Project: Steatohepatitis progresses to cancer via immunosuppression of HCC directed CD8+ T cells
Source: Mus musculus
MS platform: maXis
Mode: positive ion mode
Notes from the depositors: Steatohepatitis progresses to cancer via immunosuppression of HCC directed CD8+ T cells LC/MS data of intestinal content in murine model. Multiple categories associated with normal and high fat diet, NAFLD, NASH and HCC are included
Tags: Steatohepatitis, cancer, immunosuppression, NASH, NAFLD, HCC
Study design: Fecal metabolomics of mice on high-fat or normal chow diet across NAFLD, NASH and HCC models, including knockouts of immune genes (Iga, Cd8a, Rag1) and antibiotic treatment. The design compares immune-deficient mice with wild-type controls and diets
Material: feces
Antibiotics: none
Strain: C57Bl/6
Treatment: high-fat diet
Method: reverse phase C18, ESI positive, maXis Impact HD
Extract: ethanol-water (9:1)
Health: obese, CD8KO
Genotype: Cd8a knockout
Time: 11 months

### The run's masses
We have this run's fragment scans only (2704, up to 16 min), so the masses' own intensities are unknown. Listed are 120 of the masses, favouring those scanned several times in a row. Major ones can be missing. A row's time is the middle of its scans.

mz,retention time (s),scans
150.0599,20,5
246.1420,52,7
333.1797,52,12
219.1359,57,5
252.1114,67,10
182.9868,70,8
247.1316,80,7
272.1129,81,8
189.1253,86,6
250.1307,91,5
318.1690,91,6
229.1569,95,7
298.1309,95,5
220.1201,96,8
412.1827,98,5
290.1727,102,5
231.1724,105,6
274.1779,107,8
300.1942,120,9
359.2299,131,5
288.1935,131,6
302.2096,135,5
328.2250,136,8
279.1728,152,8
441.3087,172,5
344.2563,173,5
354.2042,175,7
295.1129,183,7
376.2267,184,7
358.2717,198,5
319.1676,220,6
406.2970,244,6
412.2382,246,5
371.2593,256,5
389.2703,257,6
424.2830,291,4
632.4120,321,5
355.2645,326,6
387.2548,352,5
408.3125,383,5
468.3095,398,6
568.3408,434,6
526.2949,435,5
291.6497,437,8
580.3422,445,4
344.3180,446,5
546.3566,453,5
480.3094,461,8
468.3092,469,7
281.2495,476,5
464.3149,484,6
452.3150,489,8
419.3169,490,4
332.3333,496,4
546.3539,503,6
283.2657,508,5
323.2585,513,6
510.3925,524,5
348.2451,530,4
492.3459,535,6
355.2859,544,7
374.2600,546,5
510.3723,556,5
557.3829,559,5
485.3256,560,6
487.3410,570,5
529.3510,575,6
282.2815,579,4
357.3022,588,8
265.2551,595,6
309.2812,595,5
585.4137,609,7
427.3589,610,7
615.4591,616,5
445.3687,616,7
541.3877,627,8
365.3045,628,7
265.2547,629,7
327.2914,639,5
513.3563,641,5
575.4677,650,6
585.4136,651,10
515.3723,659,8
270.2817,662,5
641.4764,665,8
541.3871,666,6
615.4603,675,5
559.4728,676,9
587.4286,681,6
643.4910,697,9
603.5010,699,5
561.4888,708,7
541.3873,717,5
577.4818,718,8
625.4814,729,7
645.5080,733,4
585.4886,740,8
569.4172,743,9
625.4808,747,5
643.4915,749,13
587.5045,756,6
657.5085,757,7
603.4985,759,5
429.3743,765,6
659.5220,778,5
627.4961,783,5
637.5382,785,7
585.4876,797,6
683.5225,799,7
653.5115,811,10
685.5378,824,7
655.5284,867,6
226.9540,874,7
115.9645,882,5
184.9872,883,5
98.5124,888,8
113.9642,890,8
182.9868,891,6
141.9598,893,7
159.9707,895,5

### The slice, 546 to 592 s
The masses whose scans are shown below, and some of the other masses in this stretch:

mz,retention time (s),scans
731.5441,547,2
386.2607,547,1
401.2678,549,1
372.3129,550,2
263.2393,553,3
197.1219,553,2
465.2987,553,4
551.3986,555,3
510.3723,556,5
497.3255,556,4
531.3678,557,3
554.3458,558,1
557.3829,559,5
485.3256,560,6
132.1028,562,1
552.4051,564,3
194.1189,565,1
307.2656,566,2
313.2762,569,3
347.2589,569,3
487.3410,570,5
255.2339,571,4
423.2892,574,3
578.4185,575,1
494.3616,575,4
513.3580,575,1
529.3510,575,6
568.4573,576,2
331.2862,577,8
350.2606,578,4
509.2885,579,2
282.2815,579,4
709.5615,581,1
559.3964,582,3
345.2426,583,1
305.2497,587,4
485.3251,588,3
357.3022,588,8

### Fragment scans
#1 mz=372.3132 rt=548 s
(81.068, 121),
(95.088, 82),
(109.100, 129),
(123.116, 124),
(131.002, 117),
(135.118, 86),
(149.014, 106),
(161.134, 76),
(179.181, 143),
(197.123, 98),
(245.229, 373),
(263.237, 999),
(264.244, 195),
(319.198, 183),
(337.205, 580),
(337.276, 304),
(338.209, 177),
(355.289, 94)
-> Likely formula C21H38O4 ([M+NH4]+, ion C21H42NO4+).
Annotated peaks: 123.116 C9H15+; 135.118 C10H15+; 161.134 C12H17+; 179.181 C13H23+; 245.229 C18H29+; 263.237 C18H31O+; 337.276 C21H37O3+; 355.289 C21H39O4+

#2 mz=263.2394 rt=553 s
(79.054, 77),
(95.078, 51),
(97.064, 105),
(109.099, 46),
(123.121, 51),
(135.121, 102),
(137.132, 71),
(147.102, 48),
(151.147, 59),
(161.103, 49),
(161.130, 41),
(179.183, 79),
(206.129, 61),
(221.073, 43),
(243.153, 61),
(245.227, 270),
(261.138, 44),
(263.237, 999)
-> Tentative composition C18H31O+. Possibly formed in the source.

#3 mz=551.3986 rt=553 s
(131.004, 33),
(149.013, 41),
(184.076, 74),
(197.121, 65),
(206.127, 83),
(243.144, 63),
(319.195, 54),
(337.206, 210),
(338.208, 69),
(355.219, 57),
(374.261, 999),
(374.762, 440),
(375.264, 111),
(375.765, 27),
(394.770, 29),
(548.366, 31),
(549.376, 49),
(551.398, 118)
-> Tentative composition C31H56N2O4P+. This ion alone may not settle the call.
Annotated peaks: 149.013 C3H6N2O3P+; 184.076 C12H10NO+; 355.219 C18H32N2O3P+; 551.398 C31H56N2O4P+ precursor

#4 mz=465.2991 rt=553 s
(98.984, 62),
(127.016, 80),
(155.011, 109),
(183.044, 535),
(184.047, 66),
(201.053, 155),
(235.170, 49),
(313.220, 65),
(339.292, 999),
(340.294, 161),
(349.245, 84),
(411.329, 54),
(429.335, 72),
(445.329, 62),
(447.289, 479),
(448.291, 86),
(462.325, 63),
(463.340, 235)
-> Likely formula C23H45O7P ([M+H]+, ion C23H46O7P+). Likely class: Glycerophospholipids.
Annotated peaks: 98.984 H4O4P+; 127.016 C2H8O4P+; 155.011 C3H8O5P+; 201.053 C5H14O6P+; 235.170 C15H23O2+; 313.220 C21H29O2+; 339.292 C21H39O3+; 447.289 C23H44O6P+
Ranked candidates for C23H45O7P [M+H]+: CCCCCCCCC=CCCCCCCCC(=O)OCC(O)COP(=O)(O)OCC: 0.50; CCCCCCCCC=CCCCCCCCC(=O)OCC(O)COP(=O)(OC)OC: 0.18; none of these: 0.32

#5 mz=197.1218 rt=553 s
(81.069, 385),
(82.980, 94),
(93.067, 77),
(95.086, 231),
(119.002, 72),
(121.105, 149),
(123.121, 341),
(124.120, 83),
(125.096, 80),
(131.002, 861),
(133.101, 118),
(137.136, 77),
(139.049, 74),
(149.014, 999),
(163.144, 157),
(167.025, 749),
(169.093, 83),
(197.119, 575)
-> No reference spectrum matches. Formula: undetermined. Losses from the precursor: C2H2O3 to 123.121.

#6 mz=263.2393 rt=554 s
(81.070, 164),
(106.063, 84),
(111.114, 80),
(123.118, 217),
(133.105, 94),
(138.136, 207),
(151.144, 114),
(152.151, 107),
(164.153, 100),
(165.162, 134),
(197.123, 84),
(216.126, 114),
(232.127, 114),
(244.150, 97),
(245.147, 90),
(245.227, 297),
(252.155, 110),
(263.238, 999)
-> Tentative composition C18H31O+.

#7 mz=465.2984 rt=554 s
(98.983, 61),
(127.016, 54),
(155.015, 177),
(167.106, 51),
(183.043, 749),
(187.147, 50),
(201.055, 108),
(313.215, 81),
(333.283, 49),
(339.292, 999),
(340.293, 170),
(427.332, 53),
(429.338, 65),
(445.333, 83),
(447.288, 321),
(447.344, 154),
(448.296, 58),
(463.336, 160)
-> Likely formula C23H45O7P ([M+H]+, ion C23H46O7P+). Likely class: Glycerophospholipids.
Annotated peaks: 127.016 C2H8O4P+; 183.043 C5H12O5P+; 313.215 C14H34O5P+; 333.283 C22H37O2+; 339.292 C21H39O3+; 447.288 C23H44O6P+
Ranked candidates for C23H45O7P [M+H]+: CCCCCCCCC=CCCCCCCCC(=O)OCC(O)COP(=O)(O)OCC: 0.50; CCCCCCCCC=CCCCCCCCC(=O)OCC(O)COP(=O)(OC)OC: 0.18; none of these: 0.32

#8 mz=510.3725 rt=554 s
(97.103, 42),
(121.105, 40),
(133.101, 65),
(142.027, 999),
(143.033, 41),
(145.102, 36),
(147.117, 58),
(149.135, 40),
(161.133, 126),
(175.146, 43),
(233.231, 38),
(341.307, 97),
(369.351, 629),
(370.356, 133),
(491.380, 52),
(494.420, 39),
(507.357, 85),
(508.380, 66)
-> Likely CC(C)CCCC(C)C1CCC2C3CC=C4CC(OP(=O)(O)OCCN)CCC4(C)C3CCC12C or a close isomer (C29H52NO4P, [M+H]+).
Annotated peaks: 97.103 C7H13+; 133.101 C10H13+; 142.027 C2H9NO4P+; 147.117 C11H15+; 161.133 C12H17+; 369.351 C27H45+
Ranked candidates for C29H52NO4P [M+H]+: CC(C)CCCC(C)C1CCC2C3CC=C4CC(OP(=O)(O)OCCN)CCC4(C)C3CCC12C: 0.34; none of these: 0.66

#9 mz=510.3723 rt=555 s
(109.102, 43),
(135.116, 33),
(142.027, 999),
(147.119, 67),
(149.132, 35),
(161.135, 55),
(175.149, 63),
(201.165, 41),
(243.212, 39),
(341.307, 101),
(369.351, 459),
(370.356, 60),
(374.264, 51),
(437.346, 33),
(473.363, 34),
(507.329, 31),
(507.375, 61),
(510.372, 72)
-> Likely CC(C)CCCC(C)C1CCC2C3CC=C4CC(OP(=O)(O)OCCN)CCC4(C)C3CCC12C or a close isomer (C29H52NO4P, [M+H]+). Likely class: Steroids and steroid derivatives.
Annotated peaks: 109.102 C8H13+; 142.027 C2H9NO4P+; 161.135 C12H17+; 175.149 C13H19+; 201.165 C15H21+; 369.351 C27H45+; 510.372 C29H53NO4P+ precursor
Ranked candidates for C29H52NO4P [M+H]+: CC(C)CCCC(C)C1CCC2C3CC=C4CC(OP(=O)(O)OCCN)CCC4(C)C3CCC12C: 0.34; none of these: 0.66

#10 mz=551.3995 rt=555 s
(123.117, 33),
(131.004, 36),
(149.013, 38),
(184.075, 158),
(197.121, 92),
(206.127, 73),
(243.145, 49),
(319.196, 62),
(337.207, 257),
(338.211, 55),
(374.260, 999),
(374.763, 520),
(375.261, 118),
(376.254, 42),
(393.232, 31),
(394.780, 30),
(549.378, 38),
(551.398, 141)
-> Tentative composition C31H56N2O4P+. This ion alone may not settle the call.
Annotated peaks: 184.075 C5H15NO4P+; 551.398 C31H56N2O4P+ precursor

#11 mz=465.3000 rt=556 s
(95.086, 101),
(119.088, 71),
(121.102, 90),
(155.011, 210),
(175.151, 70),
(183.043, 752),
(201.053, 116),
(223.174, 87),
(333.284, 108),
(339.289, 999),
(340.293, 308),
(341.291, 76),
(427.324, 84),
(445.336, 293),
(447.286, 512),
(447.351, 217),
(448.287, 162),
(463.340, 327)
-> Likely formula C23H45O7P ([M+H]+, ion C23H46O7P+). Likely class: Glycerophospholipids.
Annotated peaks: 95.086 C7H11+; 121.102 C9H13+; 155.011 C3H8O5P+; 183.043 C5H12O5P+; 201.053 C5H14O6P+; 339.289 C21H39O3+; 447.286 C23H44O6P+
Ranked candidates for C23H45O7P [M+H]+: CCCCCCCCC=CCCCCCCCC(=O)OCC(O)COP(=O)(O)OCC: 0.50; CCCCCCCCC=CCCCCCCCC(=O)OCC(O)COP(=O)(OC)OC: 0.18; none of these: 0.32

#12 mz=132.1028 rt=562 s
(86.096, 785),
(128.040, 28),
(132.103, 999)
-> Likely formula C6H13NO2 ([M+H]+, ion C6H14NO2+). Likely class: Carboxylic acids and derivatives.
Annotated peaks: 86.096 C5H12N+; 132.103 C6H14NO2+ precursor

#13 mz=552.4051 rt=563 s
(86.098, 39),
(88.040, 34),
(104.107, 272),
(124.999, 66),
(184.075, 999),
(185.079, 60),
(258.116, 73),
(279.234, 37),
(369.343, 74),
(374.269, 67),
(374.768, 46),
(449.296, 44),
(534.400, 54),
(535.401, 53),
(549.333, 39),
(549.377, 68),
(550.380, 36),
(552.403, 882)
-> lysophosphatidylcholine; LPC 20:0; C28H58NO7P; [M+H]+.
Annotated peaks: 104.107 C5H14NO+; 184.075 C5H15NO4P+; 552.403 C28H59NO7P+ precursor

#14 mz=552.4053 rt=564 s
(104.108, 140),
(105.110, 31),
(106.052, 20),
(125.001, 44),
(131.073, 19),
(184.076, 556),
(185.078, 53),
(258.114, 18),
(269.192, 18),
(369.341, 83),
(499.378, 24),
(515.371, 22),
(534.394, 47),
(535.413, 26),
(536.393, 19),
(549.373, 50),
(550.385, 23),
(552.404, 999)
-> LPC 20:0, C28H58NO7P, [M+H]+; lysophosphatidylcholine by its class-specific fragments.
Annotated peaks: 104.108 C5H14NO+; 125.001 C2H6O4P+; 184.076 C12H10NO+; 499.378 C25H56O7P+; 534.394 C28H57NO6P+; 552.404 C28H59NO7P+ precursor

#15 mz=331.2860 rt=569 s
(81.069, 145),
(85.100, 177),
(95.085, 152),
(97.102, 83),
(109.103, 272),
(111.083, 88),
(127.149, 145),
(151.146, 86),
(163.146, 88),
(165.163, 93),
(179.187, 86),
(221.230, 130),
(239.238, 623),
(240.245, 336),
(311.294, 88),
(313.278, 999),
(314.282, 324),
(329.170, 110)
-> Composition C19H39O4+; not identified further.
Annotated peaks: 81.069 C6H9+; 95.085 C7H11+; 97.102 C7H13+; 109.103 C8H13+; 127.149 C9H19+; 239.238 C16H31O+; 313.278 C19H37O3+

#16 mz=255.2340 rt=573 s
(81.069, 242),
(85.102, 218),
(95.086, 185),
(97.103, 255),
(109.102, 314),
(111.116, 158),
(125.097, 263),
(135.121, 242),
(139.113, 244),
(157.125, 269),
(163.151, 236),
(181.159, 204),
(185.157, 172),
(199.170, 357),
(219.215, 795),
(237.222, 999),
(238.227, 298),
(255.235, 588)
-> Composition C16H31O2+; not identified further.
Annotated peaks: 81.069 C6H9+; 85.102 C6H13+; 95.086 C7H11+; 97.103 C7H13+; 109.102 C8H13+; 111.116 C8H15+; 125.097 C8H13O+; 139.113 C9H15O+; 181.159 C12H21O+; 199.170 C12H23O2+; 237.222 C16H29O+; 255.235 C16H31O2+ precursor

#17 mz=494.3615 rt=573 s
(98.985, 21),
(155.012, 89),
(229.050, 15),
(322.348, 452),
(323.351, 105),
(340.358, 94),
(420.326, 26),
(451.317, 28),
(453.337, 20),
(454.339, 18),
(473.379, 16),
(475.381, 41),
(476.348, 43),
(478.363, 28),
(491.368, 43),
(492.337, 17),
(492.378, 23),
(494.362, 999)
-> Lipid LPE O-20:1 (C25H52NO6P, [M+H]+); chains and positions are not fixed.
Annotated peaks: 98.985 H4O4P+; 155.012 C3H8O5P+; 322.348 C22H44N+; 340.358 C22H46NO+; 420.326 C22H47NO4P+; 451.317 C23H48O6P+; 453.337 C23H50O6P+; 494.362 C25H53NO6P+ precursor

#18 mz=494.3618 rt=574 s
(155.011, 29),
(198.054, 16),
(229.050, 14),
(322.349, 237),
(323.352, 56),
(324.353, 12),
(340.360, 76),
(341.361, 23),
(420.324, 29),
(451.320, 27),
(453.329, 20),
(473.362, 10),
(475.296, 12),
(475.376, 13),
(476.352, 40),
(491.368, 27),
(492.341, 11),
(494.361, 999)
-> Level 3: C25H52NO6P | [M+H]+ | LPE O-20:1 or isomer.
Annotated peaks: 155.011 C3H8O5P+; 198.054 C5H13NO5P+; 322.349 C22H44N+; 340.360 C22H46NO+; 420.324 C22H47NO4P+; 476.352 C25H51NO5P+; 494.361 C25H53NO6P+ precursor

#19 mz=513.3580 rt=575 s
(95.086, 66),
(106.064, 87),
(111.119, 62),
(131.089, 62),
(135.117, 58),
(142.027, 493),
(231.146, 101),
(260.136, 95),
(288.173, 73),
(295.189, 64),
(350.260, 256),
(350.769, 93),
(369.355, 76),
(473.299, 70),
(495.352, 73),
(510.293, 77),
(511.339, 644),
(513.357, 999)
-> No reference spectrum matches. Formula: undetermined. Losses from the precursor: H2O to 495.352. Small ions: 95.086 C7H11+.

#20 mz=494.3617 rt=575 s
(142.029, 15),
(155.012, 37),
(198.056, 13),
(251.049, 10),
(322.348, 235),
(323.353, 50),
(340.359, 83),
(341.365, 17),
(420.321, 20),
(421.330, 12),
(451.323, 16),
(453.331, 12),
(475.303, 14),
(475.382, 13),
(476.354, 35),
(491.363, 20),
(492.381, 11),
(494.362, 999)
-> [M+H]+ of C25H52NO6P. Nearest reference: LPE O-20:1; the fit is partial.
Annotated peaks: 322.348 C22H44N+; 340.359 C22H46NO+; 476.354 C25H51NO5P+; 494.362 C25H53NO6P+ precursor

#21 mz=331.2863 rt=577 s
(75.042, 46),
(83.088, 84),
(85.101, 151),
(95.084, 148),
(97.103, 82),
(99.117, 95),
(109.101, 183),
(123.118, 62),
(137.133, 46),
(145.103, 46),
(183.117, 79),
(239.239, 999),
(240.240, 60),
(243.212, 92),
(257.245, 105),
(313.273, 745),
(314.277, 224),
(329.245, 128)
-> C19H38O4, [M+H]+: MG 16:0 or an isomer (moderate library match). Ambiguous: Ceratodictyol fits too.
Annotated peaks: 85.101 C6H13+; 97.103 C7H13+; 109.101 C8H13+; 123.118 C9H15+; 137.133 C10H17+; 239.239 C16H31O+; 313.273 C19H37O3+

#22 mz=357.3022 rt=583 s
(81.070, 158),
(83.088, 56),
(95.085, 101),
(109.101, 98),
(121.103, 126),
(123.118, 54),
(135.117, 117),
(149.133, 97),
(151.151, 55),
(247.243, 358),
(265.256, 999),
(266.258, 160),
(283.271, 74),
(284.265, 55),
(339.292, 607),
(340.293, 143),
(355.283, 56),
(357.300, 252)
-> [M+H]+ of C21H40O4. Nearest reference: MG 18:1; the fit is partial. Class: monoacylglycerol.
Annotated peaks: 81.070 C6H9+; 95.085 C7H11+; 109.101 C8H13+; 121.103 C9H13+; 123.118 C9H15+; 135.117 C10H15+; 149.133 C11H17+; 247.243 C18H31+; 265.256 C18H33O+; 339.292 C21H39O3+; 357.300 C21H41O4+ precursor

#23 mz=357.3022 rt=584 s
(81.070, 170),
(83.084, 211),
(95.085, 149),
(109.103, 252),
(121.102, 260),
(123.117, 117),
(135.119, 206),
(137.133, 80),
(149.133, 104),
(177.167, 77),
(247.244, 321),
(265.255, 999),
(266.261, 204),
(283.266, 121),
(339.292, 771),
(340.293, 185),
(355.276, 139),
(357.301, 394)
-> [M+H]+ of C21H40O4. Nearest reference: MG 18:1; the fit is partial. (monoacylglycerol).
Annotated peaks: 81.070 C6H9+; 95.085 C7H11+; 109.103 C8H13+; 121.102 C9H13+; 123.117 C9H15+; 135.119 C10H15+; 137.133 C10H17+; 149.133 C11H17+; 247.244 C18H31+; 265.255 C18H33O+; 283.266 C18H35O2+; 339.292 C21H39O3+; 357.301 C21H41O4+ precursor

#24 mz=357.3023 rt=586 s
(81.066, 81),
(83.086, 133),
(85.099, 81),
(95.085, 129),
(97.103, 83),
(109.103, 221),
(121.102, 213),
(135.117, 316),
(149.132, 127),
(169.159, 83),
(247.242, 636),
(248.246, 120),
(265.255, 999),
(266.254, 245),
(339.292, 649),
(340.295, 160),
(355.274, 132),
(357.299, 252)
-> [M+H]+ of C21H40O4. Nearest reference: MG 18:1; the fit is partial.
Annotated peaks: 83.086 C6H11+; 95.085 C7H11+; 97.103 C7H13+; 109.103 C8H13+; 121.102 C9H13+; 135.117 C10H15+; 149.132 C11H17+; 247.242 C18H31+; 265.255 C18H33O+; 339.292 C21H39O3+; 357.299 C21H41O4+ precursor

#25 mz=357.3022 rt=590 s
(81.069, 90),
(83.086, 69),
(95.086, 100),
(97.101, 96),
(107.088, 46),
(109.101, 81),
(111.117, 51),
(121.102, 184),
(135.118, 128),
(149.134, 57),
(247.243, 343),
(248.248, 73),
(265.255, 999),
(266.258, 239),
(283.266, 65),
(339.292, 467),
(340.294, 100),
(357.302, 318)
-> [M+H]+ of MG 18:1, C21H40O4; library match, given at the level the spectrum supports.
Annotated peaks: 83.086 C6H11+; 95.086 C7H11+; 97.101 C7H13+; 109.101 C8H13+; 111.117 C8H15+; 121.102 C9H13+; 135.118 C10H15+; 149.134 C11H17+; 247.243 C18H31+; 265.255 C18H33O+; 283.266 C18H35O2+; 339.292 C21H39O3+; 357.302 C21H41O4+ precursor

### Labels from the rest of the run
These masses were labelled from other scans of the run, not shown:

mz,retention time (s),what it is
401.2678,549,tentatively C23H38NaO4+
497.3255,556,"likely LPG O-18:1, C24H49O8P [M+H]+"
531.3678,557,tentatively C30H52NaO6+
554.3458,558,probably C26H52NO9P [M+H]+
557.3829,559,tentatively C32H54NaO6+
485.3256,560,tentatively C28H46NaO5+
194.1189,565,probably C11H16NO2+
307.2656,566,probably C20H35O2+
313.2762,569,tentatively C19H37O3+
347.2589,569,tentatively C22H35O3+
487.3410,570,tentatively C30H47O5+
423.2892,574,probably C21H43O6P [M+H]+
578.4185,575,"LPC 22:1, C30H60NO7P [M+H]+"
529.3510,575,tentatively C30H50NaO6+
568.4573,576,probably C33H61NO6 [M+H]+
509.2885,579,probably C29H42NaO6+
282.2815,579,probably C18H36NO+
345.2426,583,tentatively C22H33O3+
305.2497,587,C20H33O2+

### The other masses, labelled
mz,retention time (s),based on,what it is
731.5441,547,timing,probably [2M+Na]+ of the molecule that gives 372.3129 (C21H38O4)
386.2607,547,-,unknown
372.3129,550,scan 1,probably C21H38O4 [M+NH4]+
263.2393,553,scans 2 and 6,tentatively C18H31O+
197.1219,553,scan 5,unknown
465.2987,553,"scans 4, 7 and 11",probably C23H45O7P [M+H]+
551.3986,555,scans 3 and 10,tentatively C31H56N2O4P+
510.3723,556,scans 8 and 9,"likely CC(C)CCCC(C)C1CCC2C3CC=C4CC(OP(=O)(O)OCCN)CCC4(C)C3CCC12C or an isomer, C29H52NO4P [M+H]+"
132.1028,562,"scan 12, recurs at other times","probably C6H13NO2 [M+H]+ (perhaps background, or a peak's tail)"
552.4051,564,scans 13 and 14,"LPC 20:0, C28H58NO7P [M+H]+"
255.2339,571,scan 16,C16H31O2+
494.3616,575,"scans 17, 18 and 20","LPE O-20:1, C25H52NO6P [M+H]+"
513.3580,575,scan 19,unknown
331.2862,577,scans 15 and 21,"tentatively MG 16:0 or an isomer, C19H38O4 [M+H]+"
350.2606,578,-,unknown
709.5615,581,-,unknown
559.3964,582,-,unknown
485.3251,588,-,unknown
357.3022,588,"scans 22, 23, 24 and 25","putatively MG 18:1, C21H40O4 [M+H]+"

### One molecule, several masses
- At 550 s, 2 masses probably come from one molecule, C21H38O4: 372.3129 [M+NH4]+ and 731.5441 [2M+Na]+.